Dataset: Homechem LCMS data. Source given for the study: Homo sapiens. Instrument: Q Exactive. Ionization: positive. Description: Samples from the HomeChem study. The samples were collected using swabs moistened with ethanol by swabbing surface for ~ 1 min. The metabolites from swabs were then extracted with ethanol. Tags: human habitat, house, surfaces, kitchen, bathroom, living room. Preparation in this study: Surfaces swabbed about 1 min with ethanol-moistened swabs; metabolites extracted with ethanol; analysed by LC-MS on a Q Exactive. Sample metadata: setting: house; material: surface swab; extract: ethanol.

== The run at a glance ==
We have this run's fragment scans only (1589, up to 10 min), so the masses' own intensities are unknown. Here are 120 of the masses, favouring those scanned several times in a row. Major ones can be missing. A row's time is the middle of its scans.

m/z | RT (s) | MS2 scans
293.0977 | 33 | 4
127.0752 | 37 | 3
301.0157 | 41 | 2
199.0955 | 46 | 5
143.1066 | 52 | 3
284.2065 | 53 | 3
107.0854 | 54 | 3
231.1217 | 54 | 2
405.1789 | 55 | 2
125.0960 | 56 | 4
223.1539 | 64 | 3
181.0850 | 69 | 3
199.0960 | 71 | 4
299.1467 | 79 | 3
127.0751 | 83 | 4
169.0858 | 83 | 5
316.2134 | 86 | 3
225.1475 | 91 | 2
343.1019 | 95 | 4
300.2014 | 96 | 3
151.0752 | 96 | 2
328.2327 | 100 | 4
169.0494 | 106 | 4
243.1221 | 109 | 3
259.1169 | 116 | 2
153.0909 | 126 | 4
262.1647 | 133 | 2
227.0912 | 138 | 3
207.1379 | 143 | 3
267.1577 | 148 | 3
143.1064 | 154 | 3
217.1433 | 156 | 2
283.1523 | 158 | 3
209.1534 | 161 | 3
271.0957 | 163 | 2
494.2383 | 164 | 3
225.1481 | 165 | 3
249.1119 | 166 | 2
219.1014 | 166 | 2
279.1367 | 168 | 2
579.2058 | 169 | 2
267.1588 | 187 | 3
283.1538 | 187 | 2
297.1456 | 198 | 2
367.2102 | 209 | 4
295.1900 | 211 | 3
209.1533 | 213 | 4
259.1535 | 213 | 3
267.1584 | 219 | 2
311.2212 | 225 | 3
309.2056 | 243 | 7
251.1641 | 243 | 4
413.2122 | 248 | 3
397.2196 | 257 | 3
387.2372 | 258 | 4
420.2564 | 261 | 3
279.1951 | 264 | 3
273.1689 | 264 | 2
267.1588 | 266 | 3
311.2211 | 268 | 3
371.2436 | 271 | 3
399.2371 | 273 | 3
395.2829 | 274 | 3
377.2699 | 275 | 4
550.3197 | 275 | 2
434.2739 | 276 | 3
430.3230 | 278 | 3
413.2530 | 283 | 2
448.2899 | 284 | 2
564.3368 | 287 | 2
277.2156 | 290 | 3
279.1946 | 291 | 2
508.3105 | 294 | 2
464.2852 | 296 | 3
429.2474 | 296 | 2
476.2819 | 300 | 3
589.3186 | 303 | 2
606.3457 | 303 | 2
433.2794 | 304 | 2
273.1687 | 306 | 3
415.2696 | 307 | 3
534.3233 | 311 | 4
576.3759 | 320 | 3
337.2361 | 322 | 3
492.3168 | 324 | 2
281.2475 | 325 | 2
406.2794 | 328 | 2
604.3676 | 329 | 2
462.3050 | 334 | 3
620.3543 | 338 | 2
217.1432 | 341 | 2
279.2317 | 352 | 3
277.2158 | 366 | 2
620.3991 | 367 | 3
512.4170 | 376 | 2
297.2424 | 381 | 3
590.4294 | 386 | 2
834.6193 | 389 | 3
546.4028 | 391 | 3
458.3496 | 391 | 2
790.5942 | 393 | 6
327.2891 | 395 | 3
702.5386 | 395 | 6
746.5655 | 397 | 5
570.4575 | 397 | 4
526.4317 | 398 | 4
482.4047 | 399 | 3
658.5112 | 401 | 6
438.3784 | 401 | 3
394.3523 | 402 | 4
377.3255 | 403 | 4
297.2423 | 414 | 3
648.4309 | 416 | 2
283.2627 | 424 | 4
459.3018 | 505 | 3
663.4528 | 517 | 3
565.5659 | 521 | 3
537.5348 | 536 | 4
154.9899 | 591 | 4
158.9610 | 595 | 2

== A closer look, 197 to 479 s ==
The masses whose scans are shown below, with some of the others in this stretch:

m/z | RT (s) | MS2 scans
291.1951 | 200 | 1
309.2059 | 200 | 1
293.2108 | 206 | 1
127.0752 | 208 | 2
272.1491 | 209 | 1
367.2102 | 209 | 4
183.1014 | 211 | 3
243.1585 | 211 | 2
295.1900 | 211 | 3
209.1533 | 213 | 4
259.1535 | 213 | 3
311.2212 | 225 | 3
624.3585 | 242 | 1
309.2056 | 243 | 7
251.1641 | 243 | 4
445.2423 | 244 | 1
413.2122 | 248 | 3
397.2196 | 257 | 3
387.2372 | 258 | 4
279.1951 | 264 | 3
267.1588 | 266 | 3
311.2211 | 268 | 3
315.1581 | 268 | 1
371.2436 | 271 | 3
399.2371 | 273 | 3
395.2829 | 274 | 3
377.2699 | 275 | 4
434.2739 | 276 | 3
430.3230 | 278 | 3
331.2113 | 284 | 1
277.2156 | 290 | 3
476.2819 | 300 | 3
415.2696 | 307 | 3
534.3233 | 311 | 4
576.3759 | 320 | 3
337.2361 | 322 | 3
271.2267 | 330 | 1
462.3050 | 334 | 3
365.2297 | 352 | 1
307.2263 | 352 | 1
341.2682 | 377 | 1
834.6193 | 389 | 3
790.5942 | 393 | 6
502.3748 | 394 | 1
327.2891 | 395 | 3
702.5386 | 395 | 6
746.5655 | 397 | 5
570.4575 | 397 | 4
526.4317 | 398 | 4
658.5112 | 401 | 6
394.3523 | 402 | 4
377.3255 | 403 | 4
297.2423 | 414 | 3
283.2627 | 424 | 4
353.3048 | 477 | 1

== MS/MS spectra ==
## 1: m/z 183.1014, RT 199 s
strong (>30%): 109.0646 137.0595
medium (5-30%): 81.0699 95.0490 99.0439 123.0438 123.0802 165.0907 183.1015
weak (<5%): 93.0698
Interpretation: Ion formula C10H15O3+; adduct and structure open.
Annotated peaks: 81.0699 C6H9+ | 93.0698 C7H9+ loss of C3H6O3 | 95.0490 C6H7O+ loss of C4H8O2 | 99.0439 C5H7O2+ loss of C5H8O | 109.0646 C7H9O+ loss of C3H6O2 | 123.0438 C7H7O2+ loss of C3H8O | 137.0595 C8H9O2+ loss of C2H6O | 165.0907 C10H13O2+ loss of H2O | 183.1015 C10H15O3+ precursor

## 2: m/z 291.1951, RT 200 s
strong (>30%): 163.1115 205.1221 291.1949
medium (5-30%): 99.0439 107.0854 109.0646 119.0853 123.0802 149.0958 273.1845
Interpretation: Ion formula C18H27O3+; adduct and structure open.
Annotated peaks: 99.0439 C5H7O2+ | 107.0854 C8H11+ | 109.0646 C7H9O+ | 119.0853 C9H11+ | 149.0958 C10H13O+ | 163.1115 C11H15O+ | 205.1221 C13H17O2+ loss of C5H10O | 273.1845 C18H25O2+ loss of H2O | 291.1949 C18H27O3+ precursor

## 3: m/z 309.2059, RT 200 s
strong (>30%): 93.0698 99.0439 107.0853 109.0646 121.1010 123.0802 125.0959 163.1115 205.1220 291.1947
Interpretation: Ion formula C18H29O4+; adduct and structure open.
Annotated peaks: 93.0698 C7H9+ | 99.0439 C5H7O2+ | 107.0853 C8H11+ | 109.0646 C7H9O+ | 163.1115 C11H15O+ | 205.1220 C13H17O2+ | 291.1947 C18H27O3+ loss of H2O

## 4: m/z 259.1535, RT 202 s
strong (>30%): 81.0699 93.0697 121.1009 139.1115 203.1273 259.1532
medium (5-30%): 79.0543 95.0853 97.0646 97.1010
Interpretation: Best ion formula, uncertain: C13H23O5+.
Structure candidates for C13H22O5 [M+H]+, most likely first: 10-(oxiran-2-ylmethoxy)-10-oxodecanoic acid, O=C(O)CCCCCCCCC(=O)OCC1CO1, p=25% | something else, p=75%
Annotated peaks: 79.0543 C6H7+ | 81.0699 C6H9+ | 93.0697 C7H9+ | 95.0853 C7H11+ | 97.0646 C6H9O+ | 97.1010 C7H13+ | 139.1115 C9H15O+ | 203.1273 C10H19O4+ loss of C3H4O | 259.1532 C13H23O5+ precursor

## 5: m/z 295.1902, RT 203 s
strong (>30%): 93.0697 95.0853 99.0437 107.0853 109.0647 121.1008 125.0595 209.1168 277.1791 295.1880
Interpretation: Ion formula C17H27O4+; adduct and structure open.
Annotated peaks: 93.0697 C7H9+ | 95.0853 C7H11+ | 99.0437 C5H7O2+ | 107.0853 C8H11+ | 109.0647 C7H9O+ | 125.0595 C7H9O2+ | 209.1168 C12H17O3+ loss of C5H10O | 277.1791 C17H25O3+ loss of H2O | 295.1880 C17H27O4+ precursor

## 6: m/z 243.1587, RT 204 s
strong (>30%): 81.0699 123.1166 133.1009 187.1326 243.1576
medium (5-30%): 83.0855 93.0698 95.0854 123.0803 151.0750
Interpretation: C13H23O4+; most likely C13H22O4 as [M+H]+. No structure assigned.
Annotated peaks: 81.0699 C6H9+ | 83.0855 C6H11+ | 93.0698 C7H9+ | 95.0854 C7H11+ | 123.1166 C9H15+ | 133.1009 C10H13+ | 187.1326 C10H19O3+ loss of C3H4O | 243.1576 C13H23O4+ precursor

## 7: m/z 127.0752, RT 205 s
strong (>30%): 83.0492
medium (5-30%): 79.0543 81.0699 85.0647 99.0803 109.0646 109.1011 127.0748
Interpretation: Ion formula C7H11O2+; adduct and structure open.
Annotated peaks: 79.0543 C6H7+ loss of CH4O2 | 81.0699 C6H9+ loss of CH2O2 | 83.0492 C5H7O+ loss of C2H4O | 85.0647 C5H9O+ loss of C2H2O | 99.0803 C6H11O+ loss of CO | 109.0646 C7H9O+ loss of H2O | 127.0748 C7H11O2+ precursor

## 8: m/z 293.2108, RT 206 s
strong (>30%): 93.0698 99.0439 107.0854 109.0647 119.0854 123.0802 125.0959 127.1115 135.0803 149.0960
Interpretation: Ion formula C18H29O3+; adduct and structure open.
Annotated peaks: 93.0698 C7H9+ | 99.0439 C5H7O2+ | 107.0854 C8H11+ | 109.0647 C7H9O+ | 119.0854 C9H11+ | 127.1115 C8H15O+ | 149.0960 C10H13O+

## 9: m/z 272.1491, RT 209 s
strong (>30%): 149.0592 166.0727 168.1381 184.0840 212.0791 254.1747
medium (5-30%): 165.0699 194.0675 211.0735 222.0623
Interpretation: Ion formula C13H22NO5+; adduct and structure open. A better scan would help confirm this.

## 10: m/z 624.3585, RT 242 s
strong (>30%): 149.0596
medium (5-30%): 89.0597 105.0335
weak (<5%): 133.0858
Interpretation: C29H54NO13+; most likely C29H50O13 as [M+NH4]+. No structure assigned.
Structure candidates for C29H50O13 [M+NH4]+, most likely first: O=C(OCCOCCOCCOCCOCCOCCOCCOCCOCCOCCOCCO)c1ccccc1 (in silico), p=21% | something else, p=79%
Annotated peaks: 89.0597 C4H9O2+ | 105.0335 C7H5O+ | 133.0858 C6H13O3+ | 149.0596 C9H9O2+

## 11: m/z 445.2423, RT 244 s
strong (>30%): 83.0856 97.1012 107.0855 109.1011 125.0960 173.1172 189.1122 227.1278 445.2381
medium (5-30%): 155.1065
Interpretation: Best ion formula, uncertain: C22H37O9+.
Annotated peaks: 83.0856 C6H11+ | 97.1012 C7H13+ | 107.0855 C8H11+ | 109.1011 C8H13+ | 155.1065 C9H15O2+ | 173.1172 C9H17O3+ | 189.1122 C9H17O4+ | 227.1278 C12H19O4+ | 445.2381 C22H37O9+ precursor

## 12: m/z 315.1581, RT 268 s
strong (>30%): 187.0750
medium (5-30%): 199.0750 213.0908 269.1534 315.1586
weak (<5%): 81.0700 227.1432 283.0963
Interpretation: Ion formula C19H23O4+; adduct and structure open.
Annotated peaks: 81.0700 C6H9+ | 187.0750 C12H11O2+ | 199.0750 C13H11O2+ | 213.0908 C14H13O2+ | 227.1432 C16H19O+ loss of C3H4O3 | 269.1534 C18H21O2+ loss of CH2O2 | 315.1586 C19H23O4+ precursor

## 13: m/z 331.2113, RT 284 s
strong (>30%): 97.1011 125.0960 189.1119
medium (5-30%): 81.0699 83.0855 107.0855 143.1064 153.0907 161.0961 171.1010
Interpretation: C17H31O6+; most likely C17H30O6 as [M+H]+. No structure assigned.
Structure candidates for C17H30O6 [M+H]+, most likely first: O=C(O)CCCCCCCOC(=O)CCCCCCCC(=O)O (in silico), p=10% | something else, p=90%
Annotated peaks: 81.0699 C6H9+ | 83.0855 C6H11+ | 97.1011 C7H13+ | 107.0855 C8H11+ | 143.1064 C8H15O2+ | 153.0907 C9H13O2+ | 161.0961 C11H13O+ | 171.1010 C9H15O3+ | 189.1119 C9H17O4+

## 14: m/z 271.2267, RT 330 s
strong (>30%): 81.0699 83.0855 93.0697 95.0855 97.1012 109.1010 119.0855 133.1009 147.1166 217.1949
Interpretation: Level 3: related to the [M+H]+ ion of 3,15-dihydroxyhexadecanoic acid, CC(O)CCCCCCCCCCCC(O)CC(=O)O, with -H2O (-18.0106 Da). Ion formula C16H31O3+. Treat the relationship as a lead only.
Annotated peaks: 81.0699 C6H9+ | 93.0697 C7H9+ | 95.0855 C7H11+ | 97.1012 C7H13+ | 109.1010 C8H13+ | 119.0855 C9H11+ | 133.1009 C10H13+ | 147.1166 C11H15+ | 217.1949 C16H25+ loss of 3 H2O

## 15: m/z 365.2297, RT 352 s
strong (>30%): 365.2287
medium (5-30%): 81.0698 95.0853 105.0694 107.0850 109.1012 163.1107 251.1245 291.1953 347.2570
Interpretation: Ion formula C19H34NaO5+; adduct and structure open. Another ion of the same compound would help confirm this.
Annotated peaks: 81.0698 C6H9+ | 95.0853 C7H11+ | 105.0694 C8H9+ | 107.0850 C8H11+ | 109.1012 C8H13+ | 163.1107 C11H15O+ | 251.1245 C12H20NaO4+ | 291.1953 C18H27O3+ | 365.2287 C19H34NaO5+ precursor

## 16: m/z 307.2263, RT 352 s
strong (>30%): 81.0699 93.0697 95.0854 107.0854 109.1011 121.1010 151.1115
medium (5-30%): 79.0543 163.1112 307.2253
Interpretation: Ion formula C19H31O3+; adduct and structure open. A better scan would help confirm this.
Annotated peaks: 79.0543 C6H7+ | 81.0699 C6H9+ | 93.0697 C7H9+ | 95.0854 C7H11+ | 107.0854 C8H11+ | 109.1011 C8H13+ | 151.1115 C10H15O+ | 163.1112 C11H15O+ | 307.2253 C19H31O3+ precursor

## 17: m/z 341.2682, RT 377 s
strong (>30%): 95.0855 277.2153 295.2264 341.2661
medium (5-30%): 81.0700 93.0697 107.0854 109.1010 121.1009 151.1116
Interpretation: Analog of FA 18:2 ethyl ester; mass difference +31.9898, +O2. So [M+H]+ of C20H36O4. The scaffold is a hypothesis.
Annotated peaks: 81.0700 C6H9+ | 93.0697 C7H9+ | 95.0855 C7H11+ | 107.0854 C8H11+ | 109.1010 C8H13+ | 151.1116 C10H15O+ | 277.2153 C18H29O2+ | 295.2264 C18H31O3+ loss of C2H6O | 341.2661 C20H37O4+ precursor

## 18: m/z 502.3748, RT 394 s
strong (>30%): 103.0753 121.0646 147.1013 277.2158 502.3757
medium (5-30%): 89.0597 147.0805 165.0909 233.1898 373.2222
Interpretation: C27H52NO7+; most likely C27H48O7 as [M+NH4]+. No structure assigned. Likely class: Benzene and substituted derivatives.
Annotated peaks: 103.0753 C5H11O2+ | 121.0646 C8H9O+ | 147.0805 C10H11O+ | 147.1013 C7H15O3+ | 165.0909 C10H13O2+ | 233.1898 C16H25O+ | 373.2222 C19H33O7+ | 502.3757 C27H52NO7+ precursor

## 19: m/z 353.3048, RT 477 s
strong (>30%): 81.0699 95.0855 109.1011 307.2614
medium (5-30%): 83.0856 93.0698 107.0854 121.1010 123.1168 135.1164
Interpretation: Ion formula C22H41O3+; adduct and structure open.
Annotated peaks: 81.0699 C6H9+ | 83.0856 C6H11+ | 93.0698 C7H9+ | 95.0855 C7H11+ | 107.0854 C8H11+ | 109.1011 C8H13+ | 123.1168 C9H15+ | 135.1164 C10H15+ | 307.2614 C20H35O2+ loss of C2H6O

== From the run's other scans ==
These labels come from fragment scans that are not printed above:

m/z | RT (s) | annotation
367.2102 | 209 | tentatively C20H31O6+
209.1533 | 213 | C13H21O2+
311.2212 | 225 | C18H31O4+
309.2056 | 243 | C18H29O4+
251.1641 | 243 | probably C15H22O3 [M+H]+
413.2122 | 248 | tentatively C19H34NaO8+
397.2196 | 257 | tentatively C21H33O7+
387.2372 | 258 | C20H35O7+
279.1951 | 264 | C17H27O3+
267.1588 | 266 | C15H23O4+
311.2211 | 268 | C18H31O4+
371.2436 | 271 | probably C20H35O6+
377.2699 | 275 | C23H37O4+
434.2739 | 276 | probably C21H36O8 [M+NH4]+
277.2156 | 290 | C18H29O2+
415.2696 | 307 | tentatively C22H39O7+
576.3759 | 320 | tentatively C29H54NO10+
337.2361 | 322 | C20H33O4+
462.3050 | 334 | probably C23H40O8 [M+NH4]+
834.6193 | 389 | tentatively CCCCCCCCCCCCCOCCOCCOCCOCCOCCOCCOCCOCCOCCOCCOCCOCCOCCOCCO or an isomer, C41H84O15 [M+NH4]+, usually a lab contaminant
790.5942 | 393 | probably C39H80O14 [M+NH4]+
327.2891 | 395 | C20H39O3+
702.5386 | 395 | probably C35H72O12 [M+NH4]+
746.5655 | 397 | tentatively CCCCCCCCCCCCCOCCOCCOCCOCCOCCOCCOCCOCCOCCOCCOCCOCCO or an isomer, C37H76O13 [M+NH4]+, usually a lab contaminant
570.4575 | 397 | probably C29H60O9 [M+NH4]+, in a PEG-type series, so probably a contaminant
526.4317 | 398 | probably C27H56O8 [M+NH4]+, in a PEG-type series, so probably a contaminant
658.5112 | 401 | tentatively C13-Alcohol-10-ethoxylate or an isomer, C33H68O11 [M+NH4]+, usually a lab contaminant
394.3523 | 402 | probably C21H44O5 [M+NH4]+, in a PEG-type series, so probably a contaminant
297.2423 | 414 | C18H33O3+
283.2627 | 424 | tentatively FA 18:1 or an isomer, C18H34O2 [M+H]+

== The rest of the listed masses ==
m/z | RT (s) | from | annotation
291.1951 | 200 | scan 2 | C18H27O3+
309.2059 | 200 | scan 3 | C18H29O4+
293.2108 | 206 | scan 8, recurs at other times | C18H29O3+ (perhaps background, or a peak's tail)
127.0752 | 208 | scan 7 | C7H11O2+
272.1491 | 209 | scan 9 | probably C13H22NO5+
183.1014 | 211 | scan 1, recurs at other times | C10H15O3+ (perhaps background, or a peak's tail)
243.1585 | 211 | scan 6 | probably C13H22O4 [M+H]+
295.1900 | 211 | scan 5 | C17H27O4+
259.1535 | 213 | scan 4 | tentatively C13H23O5+
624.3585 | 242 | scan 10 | probably C29H50O13 [M+NH4]+
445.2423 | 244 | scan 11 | tentatively C22H37O9+
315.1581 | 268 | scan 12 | C19H23O4+
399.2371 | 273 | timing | probably [M+H-H2O]+ of the molecule that gives 434.2739 (C21H36O8)
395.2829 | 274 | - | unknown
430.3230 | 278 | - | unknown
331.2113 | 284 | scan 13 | probably C17H30O6 [M+H]+
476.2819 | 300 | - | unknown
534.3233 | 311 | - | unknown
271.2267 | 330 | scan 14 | C16H31O3+
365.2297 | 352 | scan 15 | probably C19H34NaO5+
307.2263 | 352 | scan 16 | probably C19H31O3+
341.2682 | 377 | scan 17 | probably C20H36O4 [M+H]+
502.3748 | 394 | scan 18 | probably C27H48O7 [M+NH4]+, in a PEG-type series, so probably a contaminant
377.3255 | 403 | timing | probably [M+H]+ of the molecule that gives 394.3523 (C21H44O5), in a PEG-type series, so probably a contaminant
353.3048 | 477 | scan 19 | C22H41O3+

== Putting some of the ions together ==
- At 276 s, 2 masses probably come from one molecule, C21H36O8: 434.2739 [M+NH4]+ and 399.2371 [M+H-H2O]+.
- At 402 s, 2 masses probably come from one molecule, C21H44O5, in a PEG-type series, so probably a contaminant: 394.3523 [M+NH4]+ and 377.3255 [M+H]+.